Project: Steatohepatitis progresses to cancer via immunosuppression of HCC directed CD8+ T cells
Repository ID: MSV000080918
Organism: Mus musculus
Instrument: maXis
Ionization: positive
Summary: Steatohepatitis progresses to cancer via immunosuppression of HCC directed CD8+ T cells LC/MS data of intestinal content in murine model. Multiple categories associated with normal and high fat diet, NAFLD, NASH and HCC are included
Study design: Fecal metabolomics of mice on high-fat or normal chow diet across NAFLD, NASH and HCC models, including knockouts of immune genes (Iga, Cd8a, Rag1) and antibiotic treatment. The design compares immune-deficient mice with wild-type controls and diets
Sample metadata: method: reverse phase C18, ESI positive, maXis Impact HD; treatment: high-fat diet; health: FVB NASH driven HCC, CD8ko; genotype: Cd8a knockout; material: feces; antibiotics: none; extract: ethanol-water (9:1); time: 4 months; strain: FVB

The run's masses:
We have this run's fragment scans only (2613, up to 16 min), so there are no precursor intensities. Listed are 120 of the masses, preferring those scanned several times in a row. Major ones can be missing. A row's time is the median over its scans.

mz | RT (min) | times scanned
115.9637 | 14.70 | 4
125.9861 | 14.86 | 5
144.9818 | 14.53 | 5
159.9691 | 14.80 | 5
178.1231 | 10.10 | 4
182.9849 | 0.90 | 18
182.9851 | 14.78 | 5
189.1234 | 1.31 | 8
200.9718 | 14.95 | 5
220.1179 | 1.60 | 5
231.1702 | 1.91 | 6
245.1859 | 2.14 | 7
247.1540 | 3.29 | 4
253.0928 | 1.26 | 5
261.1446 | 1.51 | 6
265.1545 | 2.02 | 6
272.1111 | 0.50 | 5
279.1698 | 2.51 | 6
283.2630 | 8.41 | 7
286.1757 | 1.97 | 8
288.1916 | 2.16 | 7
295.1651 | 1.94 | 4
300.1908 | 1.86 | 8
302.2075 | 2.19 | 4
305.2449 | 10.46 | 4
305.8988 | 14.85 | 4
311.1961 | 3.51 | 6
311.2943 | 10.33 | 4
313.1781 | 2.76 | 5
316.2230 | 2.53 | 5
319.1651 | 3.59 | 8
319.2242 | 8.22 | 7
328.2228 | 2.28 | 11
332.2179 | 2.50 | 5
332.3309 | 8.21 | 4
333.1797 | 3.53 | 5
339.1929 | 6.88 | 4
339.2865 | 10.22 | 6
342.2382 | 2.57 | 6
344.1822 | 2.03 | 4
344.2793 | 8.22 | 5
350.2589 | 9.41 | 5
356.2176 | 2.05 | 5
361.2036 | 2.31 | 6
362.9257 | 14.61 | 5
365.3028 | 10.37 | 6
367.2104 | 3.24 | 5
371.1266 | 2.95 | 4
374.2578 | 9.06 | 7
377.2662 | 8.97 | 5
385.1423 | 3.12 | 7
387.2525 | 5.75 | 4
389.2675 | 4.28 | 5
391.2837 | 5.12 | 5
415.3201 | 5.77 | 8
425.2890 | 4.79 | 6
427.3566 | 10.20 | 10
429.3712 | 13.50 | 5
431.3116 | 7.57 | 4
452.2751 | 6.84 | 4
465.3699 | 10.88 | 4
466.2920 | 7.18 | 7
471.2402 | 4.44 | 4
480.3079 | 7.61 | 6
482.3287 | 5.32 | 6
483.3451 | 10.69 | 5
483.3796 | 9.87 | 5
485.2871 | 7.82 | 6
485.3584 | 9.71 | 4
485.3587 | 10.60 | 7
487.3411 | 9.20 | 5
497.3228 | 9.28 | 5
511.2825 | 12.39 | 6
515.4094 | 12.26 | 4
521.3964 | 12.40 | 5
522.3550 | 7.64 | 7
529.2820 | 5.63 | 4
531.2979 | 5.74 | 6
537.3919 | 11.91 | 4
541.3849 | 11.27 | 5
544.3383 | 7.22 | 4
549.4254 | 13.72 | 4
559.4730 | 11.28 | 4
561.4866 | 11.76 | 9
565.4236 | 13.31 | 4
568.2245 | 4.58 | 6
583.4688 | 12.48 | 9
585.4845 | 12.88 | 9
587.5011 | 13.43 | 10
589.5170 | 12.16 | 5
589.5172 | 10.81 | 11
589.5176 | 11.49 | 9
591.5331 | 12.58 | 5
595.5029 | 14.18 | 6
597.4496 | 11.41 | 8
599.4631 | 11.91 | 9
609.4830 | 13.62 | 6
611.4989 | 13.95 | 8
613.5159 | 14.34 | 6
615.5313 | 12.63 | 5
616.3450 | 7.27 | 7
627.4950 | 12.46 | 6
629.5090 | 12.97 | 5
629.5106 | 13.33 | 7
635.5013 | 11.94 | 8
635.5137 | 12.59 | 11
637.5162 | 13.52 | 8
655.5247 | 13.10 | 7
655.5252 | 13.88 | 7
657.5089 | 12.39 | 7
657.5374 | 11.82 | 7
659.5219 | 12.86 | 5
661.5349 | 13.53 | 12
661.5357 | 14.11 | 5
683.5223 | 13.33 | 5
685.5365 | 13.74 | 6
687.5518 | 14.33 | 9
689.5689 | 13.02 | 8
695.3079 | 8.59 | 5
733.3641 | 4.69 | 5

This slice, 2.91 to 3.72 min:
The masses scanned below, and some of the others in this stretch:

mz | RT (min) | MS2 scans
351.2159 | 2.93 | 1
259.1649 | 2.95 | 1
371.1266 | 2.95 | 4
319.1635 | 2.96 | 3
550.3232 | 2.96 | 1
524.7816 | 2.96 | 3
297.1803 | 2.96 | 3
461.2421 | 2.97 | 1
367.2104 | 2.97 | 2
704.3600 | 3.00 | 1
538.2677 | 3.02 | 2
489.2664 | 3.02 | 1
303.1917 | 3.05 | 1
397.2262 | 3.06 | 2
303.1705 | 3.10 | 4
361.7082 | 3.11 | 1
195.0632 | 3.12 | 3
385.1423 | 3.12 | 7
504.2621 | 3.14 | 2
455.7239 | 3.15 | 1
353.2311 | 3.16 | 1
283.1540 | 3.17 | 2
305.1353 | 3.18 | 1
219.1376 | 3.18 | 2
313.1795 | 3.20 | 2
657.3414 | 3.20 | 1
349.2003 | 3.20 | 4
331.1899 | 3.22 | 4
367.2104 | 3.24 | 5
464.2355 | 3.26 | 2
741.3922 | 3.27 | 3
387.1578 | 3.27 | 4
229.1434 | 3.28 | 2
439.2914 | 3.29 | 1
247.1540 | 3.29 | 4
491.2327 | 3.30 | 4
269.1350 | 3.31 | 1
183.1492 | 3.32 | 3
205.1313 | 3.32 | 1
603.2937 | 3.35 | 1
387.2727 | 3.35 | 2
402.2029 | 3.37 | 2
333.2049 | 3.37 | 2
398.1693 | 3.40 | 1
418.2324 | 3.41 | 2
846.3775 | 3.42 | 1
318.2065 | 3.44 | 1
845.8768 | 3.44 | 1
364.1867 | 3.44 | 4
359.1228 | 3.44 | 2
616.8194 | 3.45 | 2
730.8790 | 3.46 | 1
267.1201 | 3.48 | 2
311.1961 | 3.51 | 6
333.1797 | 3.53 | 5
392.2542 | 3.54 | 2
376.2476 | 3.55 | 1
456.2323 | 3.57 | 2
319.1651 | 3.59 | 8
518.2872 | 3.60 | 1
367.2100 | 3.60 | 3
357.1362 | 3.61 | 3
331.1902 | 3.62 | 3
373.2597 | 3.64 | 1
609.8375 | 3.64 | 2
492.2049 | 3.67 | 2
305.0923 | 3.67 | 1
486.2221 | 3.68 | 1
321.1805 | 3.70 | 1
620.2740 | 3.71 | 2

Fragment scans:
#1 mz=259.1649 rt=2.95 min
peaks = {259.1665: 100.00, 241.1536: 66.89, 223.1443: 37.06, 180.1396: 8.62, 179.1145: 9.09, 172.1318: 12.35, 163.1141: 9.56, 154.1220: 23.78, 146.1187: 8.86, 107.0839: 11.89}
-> The ion is C12H23N2O4+.
Peak assignments: 259.1665: C12H23N2O4+ (precursor); 241.1536: C12H21N2O3+ loss of H2O; 223.1443: C12H19N2O2+ loss of 2 H2O; 154.1220: C9H16NO+

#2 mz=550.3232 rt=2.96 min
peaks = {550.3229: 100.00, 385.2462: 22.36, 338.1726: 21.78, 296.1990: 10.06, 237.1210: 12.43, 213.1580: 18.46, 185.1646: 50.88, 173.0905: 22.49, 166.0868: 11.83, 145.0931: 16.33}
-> Ion formula probably C27H44N5O7+.
Possible structures for C27H43N5O7 [M+H]+ (probability): CCC(C)C(N)C(=O)NC(C(=O)NC(C)C(=O)NC(C(=O)NC(Cc1ccccc1)C(=O)O)C(C)O)C(C)C (in silico) 5%; CCC(C)C(NC(=O)C(N)C(C)C)C(=O)NC(C)C(=O)NC(C(=O)NC(Cc1ccccc1)C(=O)O)C(C)O (in silico) 5%; CC(C)CC(NC(=O)C(N)C(C)C)C(=O)NC(C)C(=O)NC(C(=O)NC(Cc1ccccc1)C(=O)O)C(C)O (in silico) 3%; none of these 87%
Peak assignments: 550.3229: C27H44N5O7+ (precursor); 338.1726: C18H26O6+•; 185.1646: C10H21N2O+; 166.0868: C9H12NO2+

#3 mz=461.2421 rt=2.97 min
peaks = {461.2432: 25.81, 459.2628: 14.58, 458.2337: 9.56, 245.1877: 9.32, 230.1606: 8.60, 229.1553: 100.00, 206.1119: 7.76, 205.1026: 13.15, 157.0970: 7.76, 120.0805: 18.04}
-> C20H37N4O6S+; most likely C20H36N4O6S as [M+H]+. No structure assigned. A better scan would help confirm this.
Possible structures for C20H36N4O6S [M+H]+ (probability): CCC(C)C(NC(=O)C1CCCN1C(=O)C(CCSC)NC(=O)C(N)C(C)O)C(=O)O (in silico) 11%; CSCCC(NC(=O)C(N)C(C)O)C(=O)N1CCCC1C(=O)NC(CC(C)C)C(=O)O (in silico) 5%; none of these 84%
Peak assignments: 461.2432: C20H37N4O6S+ (precursor); 229.1553: C11H21N2O3+; 157.0970: C7H13N2O2+; 120.0805: C8H10N+

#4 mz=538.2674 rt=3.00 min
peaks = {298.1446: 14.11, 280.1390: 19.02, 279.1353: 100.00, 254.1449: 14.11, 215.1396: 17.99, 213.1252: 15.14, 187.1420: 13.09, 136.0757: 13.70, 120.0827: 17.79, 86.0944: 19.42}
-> Fragments with one fitting formula: 136.0757 C8H10NO+. No formula scored well. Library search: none.

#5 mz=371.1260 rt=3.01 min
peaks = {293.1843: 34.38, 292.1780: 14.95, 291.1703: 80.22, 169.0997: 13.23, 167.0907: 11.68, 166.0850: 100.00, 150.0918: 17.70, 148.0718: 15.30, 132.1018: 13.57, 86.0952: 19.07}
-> Neutral losses: SO3 to 291.1703. Fragments with one fitting formula: 150.0918 C9H12NO+, 132.1018 C6H14NO2+. No formula scored well. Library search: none.

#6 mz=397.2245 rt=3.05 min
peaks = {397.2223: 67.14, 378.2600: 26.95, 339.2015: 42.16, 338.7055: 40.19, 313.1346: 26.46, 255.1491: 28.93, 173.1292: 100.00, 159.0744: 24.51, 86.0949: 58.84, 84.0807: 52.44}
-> Fragments with one fitting formula: 84.0807 C5H10N+. Commonly read as 84.0807 (lysine or pipecolate immonium), though other structures fit. No formula scored well. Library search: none.

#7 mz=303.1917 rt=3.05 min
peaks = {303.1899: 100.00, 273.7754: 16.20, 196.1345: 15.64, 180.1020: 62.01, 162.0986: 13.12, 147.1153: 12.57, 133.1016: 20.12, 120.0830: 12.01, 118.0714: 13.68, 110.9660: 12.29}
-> Fragments with one fitting formula: 133.1016 C10H13+. No formula scored well. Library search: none.

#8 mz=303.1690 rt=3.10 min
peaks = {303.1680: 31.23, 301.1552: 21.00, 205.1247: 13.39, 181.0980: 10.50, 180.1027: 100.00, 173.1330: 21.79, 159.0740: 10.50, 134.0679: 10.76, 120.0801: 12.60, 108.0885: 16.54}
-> C17H23N2O3+; most likely C17H22N2O3 as [M+H]+. No structure assigned. A better scan would help confirm this.
Peak assignments: 303.1680: C17H23N2O3+ (precursor); 181.0980: C9H13N2O2+; 180.1027: C10H14NO2+; 173.1330: C13H17+; 120.0801: C8H10N+

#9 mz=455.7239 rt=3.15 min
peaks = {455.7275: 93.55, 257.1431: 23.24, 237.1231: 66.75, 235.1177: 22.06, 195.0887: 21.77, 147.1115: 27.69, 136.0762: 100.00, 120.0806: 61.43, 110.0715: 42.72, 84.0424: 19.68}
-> Fragments with one fitting formula: 136.0762 C8H10NO+, 120.0806 C8H10N+, 110.0715 C5H8N3+. Commonly read as 136.0762 (tyrosine immonium), 120.0806 (phenylalanine immonium), 110.0715 (histidine immonium), though other structures fit. No formula scored well. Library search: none.

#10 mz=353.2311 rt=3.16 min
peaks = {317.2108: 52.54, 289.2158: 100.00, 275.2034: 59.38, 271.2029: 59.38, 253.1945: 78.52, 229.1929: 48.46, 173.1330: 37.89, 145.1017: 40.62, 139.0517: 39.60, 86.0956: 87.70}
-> Neutral losses: 2 H2O to 317.2108, CH2O2 + H2O to 289.2158. Fragments with one fitting formula: 173.1330 C13H17+, 145.1017 C11H13+. No formula scored well. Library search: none.

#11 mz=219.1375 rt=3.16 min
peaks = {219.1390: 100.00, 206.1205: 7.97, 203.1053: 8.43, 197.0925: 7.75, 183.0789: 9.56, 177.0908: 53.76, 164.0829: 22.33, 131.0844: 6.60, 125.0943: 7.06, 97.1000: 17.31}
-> Ion formula probably C14H19O2+.

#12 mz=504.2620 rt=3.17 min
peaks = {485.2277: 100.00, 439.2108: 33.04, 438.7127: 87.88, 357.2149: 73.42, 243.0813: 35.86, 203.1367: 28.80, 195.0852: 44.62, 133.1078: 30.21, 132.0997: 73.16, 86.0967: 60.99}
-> Fragments with one fitting formula: 86.0967 C5H12N+. Commonly read as 86.0967 (leucine or isoleucine immonium), though other structures fit. No formula scored well. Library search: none.

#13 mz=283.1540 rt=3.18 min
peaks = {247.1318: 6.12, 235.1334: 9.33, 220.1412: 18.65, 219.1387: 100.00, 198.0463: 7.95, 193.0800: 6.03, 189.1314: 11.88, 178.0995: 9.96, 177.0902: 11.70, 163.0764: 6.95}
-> Ion formula probably C15H23O5+. A better scan would help confirm this.
Peak assignments: 247.1318: C15H19O3+ loss of 2 H2O; 235.1334: C14H19O3+ loss of CH4O2; 219.1387: C14H19O2+ loss of CH2O2 + H2O; 177.0902: C11H13O2+

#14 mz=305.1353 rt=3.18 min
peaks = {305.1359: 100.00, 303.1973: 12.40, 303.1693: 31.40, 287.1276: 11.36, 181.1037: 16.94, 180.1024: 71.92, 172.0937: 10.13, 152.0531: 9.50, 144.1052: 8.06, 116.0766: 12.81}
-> Ion formula probably C15H22NaO5+. This ion alone may not settle the call.

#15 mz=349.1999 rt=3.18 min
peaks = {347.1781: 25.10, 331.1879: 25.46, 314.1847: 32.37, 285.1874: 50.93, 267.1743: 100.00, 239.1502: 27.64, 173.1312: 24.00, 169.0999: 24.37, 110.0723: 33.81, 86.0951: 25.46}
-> No formula scored well. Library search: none.

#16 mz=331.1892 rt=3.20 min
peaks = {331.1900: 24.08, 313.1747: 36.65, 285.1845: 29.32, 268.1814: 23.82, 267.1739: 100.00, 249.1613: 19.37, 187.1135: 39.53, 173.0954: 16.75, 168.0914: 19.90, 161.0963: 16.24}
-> Ion formula probably C20H27O4+.

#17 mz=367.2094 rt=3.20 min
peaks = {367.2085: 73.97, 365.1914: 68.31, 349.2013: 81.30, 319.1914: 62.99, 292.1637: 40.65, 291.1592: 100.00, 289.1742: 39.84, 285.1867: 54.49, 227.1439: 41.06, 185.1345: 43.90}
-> No formula scored well. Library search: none.

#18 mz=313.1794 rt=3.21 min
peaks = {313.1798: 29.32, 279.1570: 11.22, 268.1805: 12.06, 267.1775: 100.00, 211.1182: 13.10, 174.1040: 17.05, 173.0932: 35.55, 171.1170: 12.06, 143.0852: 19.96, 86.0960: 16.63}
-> Fragments with one fitting formula: 171.1170 C13H15+, 143.0852 C11H11+, 86.0960 C5H12N+. Commonly read as 86.0960 (leucine or isoleucine immonium), though other structures fit. No formula scored well. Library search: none.

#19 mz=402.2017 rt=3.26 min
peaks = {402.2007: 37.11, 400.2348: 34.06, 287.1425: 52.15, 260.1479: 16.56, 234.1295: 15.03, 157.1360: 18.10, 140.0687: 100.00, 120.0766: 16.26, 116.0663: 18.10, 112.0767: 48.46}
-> Ion formula probably C21H28N3O5+.

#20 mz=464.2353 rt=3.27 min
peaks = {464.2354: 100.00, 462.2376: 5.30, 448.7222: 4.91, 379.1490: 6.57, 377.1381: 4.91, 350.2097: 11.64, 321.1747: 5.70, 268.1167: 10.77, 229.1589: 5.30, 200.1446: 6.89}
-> Ion formula probably C21H35N3NaO7+. This ion alone may not settle the call.

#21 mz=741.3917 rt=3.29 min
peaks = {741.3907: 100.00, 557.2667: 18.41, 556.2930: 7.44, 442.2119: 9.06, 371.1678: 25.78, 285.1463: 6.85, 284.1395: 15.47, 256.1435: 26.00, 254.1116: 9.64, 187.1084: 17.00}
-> C36H53N8O9+; most likely C36H52N8O9 as [M+H]+. No structure assigned. A better scan would help confirm this.
Peak assignments: 741.3907: C36H53N8O9+ (precursor); 557.2667: C22H37N8O9+; 442.2119: C27H28N3O3+; 371.1678: C14H23N6O6+; 285.1463: C14H17N6O+; 284.1395: C16H18N3O2+; 256.1435: C15H18N3O+; 187.1084: C8H15N2O3+

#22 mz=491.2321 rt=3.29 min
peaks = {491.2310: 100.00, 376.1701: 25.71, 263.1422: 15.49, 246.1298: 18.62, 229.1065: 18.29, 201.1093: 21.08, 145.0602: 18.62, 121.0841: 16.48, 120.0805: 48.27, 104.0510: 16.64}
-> Ion formula probably C24H35N4O5S+.
Peak assignments: 491.2310: C24H35N4O5S+ (precursor); 229.1065: C11H17O5+; 145.0602: C5H9N2O3+; 120.0805: C8H10N+

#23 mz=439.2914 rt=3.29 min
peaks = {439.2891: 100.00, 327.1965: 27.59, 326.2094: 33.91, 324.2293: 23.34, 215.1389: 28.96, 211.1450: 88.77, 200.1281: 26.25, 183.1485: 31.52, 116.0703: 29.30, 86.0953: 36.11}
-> Ion formula probably C22H39N4O5+.

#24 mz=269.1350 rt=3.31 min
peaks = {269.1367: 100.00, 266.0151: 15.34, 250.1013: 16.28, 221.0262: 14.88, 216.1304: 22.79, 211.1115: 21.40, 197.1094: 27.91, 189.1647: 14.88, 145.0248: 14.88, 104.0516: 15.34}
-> The ion is C12H22NaO5+. This ion alone may not settle the call. Some main peaks are unassigned, so the spectrum may be mixed.

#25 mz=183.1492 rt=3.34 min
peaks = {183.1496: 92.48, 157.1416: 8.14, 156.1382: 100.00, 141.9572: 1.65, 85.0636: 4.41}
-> C10H19N2O+; most likely C10H18N2O as [M+H]+. No structure assigned.
Peak assignments: 183.1496: C10H19N2O+ (precursor); 156.1382: C9H18NO+ loss of HCN

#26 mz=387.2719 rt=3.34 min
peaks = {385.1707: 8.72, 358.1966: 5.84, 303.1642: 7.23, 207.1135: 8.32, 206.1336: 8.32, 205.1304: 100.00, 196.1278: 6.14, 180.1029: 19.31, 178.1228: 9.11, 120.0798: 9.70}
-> Comes out with scan 25, and together they fit one molecule, C10H18N2O, as [M+H]+ there and [2M+Na]+ here. That would make the ion C20H36N4NaO2+.
Peak assignments: 205.1304: C10H18N2NaO+; 178.1228: C11H16NO+; 120.0798: C8H10N+

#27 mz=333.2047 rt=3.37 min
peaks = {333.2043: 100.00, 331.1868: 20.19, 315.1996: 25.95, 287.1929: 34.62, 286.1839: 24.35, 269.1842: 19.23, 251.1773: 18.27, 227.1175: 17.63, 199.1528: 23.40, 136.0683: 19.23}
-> Ion formula probably C20H29O4+. A better scan would help confirm this. Some main peaks are unassigned, so the spectrum may be mixed.

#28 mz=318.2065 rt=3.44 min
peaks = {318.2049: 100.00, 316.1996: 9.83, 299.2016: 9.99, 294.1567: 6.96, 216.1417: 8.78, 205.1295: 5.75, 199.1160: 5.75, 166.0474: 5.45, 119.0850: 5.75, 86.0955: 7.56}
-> Ion formula probably C19H28NO3+. A better scan would help confirm this.

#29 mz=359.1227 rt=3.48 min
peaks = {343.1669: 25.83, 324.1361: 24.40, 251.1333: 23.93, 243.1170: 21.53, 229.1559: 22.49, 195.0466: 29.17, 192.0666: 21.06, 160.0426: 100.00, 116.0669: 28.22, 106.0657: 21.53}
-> Fragments with one fitting formula: 106.0657 C7H8N+. No formula scored well. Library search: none.

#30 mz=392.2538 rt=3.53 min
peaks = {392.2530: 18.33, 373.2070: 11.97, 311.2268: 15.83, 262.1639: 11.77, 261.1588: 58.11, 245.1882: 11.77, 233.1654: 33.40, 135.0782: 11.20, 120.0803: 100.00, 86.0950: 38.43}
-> C21H34N3O4+; most likely C21H33N3O4 as [M+H]+. No structure assigned.
Possible structures for C21H33N3O4 [M+H]+ (probability): Phe-Leu-Leu, CC(C)CC(NC(=O)C(CC(C)C)NC(=O)C(N)Cc1ccccc1)C(=O)O 19%; Phe-Ile-Leu, CCC(C)C(NC(=O)C(N)Cc1ccccc1)C(=O)NC(CC(C)C)C(=O)O 15%; Phe-Leu-Ile, CCC(C)C(NC(=O)C(CC(C)C)NC(=O)C(N)Cc1ccccc1)C(=O)O 6%; Leu-Phe-Leu, CC(C)CC(N)C(=O)NC(Cc1ccccc1)C(=O)NC(CC(C)C)C(=O)O 6%; Leu-Phe-Ile, CCC(C)C(NC(=O)C(Cc1ccccc1)NC(=O)C(N)CC(C)C)C(=O)O 4%; none of these 50%
Peak assignments: 392.2530: C21H34N3O4+ (precursor); 261.1588: C15H21N2O2+; 245.1882: C15H23N3+•; 233.1654: C14H21N2O+; 135.0782: C7H9N3+•; 120.0803: C8H10N+

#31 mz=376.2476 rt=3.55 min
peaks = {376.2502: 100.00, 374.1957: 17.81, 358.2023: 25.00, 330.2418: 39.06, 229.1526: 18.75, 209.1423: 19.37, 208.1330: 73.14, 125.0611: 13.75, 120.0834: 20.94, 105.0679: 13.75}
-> The ion is C22H34NO4+.

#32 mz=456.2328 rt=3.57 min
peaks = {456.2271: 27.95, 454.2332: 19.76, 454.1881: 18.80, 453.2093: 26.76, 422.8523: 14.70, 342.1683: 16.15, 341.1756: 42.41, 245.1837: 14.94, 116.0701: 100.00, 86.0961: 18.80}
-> Fragments with one fitting formula: 116.0701 C5H10NO2+, 86.0961 C5H12N+. Commonly read as 86.0961 (leucine or isoleucine immonium), though other structures fit. No formula scored well. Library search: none.

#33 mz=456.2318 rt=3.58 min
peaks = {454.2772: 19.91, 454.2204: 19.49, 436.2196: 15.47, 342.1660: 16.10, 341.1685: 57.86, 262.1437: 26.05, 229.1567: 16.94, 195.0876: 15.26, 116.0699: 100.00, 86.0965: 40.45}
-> Fragments with one fitting formula: 116.0699 C5H10NO2+, 86.0965 C5H12N+. Commonly read as 86.0965 (leucine or isoleucine immonium), though other structures fit. No formula scored well. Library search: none.

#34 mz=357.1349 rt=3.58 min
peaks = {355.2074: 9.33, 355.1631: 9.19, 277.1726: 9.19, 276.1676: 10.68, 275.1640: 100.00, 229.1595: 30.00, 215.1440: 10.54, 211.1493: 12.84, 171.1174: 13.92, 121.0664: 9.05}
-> Fragments with one fitting formula: 171.1174 C13H15+. No formula scored well. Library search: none.

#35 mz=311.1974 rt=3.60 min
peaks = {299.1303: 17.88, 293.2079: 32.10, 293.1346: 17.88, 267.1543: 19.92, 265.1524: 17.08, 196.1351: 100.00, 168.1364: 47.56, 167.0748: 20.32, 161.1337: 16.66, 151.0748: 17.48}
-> Ion formula probably C16H27N2O4+. A better scan would help confirm this. Some main peaks are unassigned, so the spectrum may be mixed.

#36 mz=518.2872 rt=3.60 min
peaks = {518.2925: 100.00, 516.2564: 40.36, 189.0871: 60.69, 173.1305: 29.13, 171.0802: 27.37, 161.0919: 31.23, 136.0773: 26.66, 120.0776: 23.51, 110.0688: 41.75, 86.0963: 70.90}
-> Fragments with one fitting formula: 161.0919 C6H13N2O3+, 86.0963 C5H12N+. Commonly read as 86.0963 (leucine or isoleucine immonium), though other structures fit. No formula scored well. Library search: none.

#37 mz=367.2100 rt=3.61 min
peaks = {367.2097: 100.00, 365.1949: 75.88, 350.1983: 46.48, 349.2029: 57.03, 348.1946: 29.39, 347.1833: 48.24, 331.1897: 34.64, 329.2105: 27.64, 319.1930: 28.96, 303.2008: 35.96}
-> Neutral losses: 2 H2O to 331.1897. No formula scored well. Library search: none.

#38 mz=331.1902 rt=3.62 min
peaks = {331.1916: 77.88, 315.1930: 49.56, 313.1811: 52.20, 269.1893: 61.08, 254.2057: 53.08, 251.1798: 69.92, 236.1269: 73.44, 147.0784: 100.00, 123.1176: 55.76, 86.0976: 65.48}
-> No formula scored well. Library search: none.

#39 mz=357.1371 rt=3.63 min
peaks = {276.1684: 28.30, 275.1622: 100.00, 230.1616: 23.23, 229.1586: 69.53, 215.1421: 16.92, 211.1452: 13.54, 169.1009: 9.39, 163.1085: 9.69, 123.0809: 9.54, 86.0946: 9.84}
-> Fragments with one fitting formula: 169.1009 C13H13+, 123.0809 C8H11O+. No formula scored well. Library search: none.

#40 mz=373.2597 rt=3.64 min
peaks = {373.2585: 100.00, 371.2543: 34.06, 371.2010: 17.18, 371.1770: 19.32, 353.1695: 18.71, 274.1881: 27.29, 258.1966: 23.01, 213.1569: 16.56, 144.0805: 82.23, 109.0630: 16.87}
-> The ion is C21H33N4O2+. A better scan would help confirm this.

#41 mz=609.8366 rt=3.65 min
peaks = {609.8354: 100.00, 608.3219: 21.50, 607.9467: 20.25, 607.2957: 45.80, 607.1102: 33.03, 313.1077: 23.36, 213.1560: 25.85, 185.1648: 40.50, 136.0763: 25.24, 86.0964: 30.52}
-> Fragments with one fitting formula: 136.0763 C8H10NO+, 86.0964 C5H12N+. Commonly read as 136.0763 (tyrosine immonium), 86.0964 (leucine or isoleucine immonium), though other structures fit. No formula scored well. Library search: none.

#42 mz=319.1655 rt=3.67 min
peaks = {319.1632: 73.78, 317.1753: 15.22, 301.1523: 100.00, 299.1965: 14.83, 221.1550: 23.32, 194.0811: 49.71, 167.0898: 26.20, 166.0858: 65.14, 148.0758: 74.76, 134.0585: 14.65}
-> Ion formula probably C17H23N2O4+. A better scan would help confirm this.

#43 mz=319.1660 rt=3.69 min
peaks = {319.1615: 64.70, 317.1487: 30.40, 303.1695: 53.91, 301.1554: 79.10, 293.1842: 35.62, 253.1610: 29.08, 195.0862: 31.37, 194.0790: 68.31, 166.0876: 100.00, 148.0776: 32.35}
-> Neutral losses: H2O to 301.1554. No formula scored well. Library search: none.

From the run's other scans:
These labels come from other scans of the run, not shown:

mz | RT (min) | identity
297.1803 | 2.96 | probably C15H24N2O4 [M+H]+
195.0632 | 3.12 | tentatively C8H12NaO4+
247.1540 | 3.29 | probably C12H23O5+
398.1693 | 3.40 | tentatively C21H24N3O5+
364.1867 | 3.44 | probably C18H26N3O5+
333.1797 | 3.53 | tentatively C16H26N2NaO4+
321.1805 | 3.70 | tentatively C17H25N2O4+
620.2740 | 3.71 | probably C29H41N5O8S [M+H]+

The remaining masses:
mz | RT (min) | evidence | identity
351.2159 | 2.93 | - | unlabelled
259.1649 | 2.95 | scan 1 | C12H23N2O4+
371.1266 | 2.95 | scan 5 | unlabelled
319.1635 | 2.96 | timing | probably [M+Na]+ of the molecule that gives 297.1803 (C15H24N2O4)
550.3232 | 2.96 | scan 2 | tentatively C27H44N5O7+
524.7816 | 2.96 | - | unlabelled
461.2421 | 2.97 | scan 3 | probably C20H36N4O6S [M+H]+
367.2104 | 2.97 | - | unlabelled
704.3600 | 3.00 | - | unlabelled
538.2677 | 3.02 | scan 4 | unlabelled
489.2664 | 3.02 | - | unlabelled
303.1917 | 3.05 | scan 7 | unlabelled
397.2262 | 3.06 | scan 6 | unlabelled
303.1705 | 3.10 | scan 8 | probably C17H22N2O3 [M+H]+
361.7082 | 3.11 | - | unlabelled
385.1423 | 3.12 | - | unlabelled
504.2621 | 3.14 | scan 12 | unlabelled
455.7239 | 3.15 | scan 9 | unlabelled
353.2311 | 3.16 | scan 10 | unlabelled
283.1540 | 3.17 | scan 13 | tentatively C15H23O5+
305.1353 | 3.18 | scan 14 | tentatively C15H22NaO5+
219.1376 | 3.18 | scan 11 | tentatively C14H19O2+
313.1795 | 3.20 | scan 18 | unlabelled
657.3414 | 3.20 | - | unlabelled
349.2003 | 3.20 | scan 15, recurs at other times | unlabelled (perhaps background, or a peak's tail)
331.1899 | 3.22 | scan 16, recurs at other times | tentatively C20H27O4+ (perhaps background, or a peak's tail)
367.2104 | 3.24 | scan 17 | unlabelled
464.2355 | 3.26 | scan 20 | tentatively C21H35N3NaO7+
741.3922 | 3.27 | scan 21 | probably C36H52N8O9 [M+H]+
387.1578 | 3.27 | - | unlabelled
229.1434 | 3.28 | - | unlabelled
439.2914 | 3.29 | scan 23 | tentatively C22H39N4O5+
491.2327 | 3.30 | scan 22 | tentatively C24H35N4O5S+
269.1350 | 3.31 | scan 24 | probably C12H22NaO5+ (the spectrum may be mixed)
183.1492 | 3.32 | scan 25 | probably C10H18N2O [M+H]+
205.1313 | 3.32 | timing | probably [M+Na]+ of the molecule that gives 183.1492 (C10H18N2O)
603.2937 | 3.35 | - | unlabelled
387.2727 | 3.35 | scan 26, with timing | probably [2M+Na]+ of the molecule that gives 183.1492 (C10H18N2O)
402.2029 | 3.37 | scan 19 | tentatively C21H28N3O5+
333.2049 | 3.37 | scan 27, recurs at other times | tentatively C20H29O4+ (the spectrum may be mixed) (perhaps background, or a peak's tail)
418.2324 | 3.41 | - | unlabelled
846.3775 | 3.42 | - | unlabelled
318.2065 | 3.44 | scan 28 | tentatively C19H28NO3+
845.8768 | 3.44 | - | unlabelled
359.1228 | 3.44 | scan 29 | unlabelled
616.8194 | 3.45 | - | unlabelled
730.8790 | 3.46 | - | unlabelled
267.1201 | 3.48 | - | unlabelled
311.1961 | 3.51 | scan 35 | tentatively C16H27N2O4+ (the spectrum may be mixed)
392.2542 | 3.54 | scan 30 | probably C21H33N3O4 [M+H]+
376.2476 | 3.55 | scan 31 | probably C22H34NO4+
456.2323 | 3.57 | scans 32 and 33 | unlabelled
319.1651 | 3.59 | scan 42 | tentatively C17H23N2O4+
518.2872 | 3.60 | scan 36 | unlabelled
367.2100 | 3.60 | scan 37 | unlabelled
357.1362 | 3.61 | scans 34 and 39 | unlabelled
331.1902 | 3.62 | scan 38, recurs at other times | unlabelled (perhaps background, or a peak's tail)
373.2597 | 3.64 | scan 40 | probably C21H33N4O2+
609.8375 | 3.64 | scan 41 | unlabelled
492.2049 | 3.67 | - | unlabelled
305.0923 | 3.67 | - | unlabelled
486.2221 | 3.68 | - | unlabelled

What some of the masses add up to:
- At 2.96 min, 2 masses probably come from one molecule, C15H24N2O4: 297.1803 [M+H]+ and 319.1635 [M+Na]+.
- At 3.32 min, 3 masses probably come from one molecule, C10H18N2O: 183.1492 [M+H]+, 205.1313 [M+Na]+ and 387.2727 [2M+Na]+.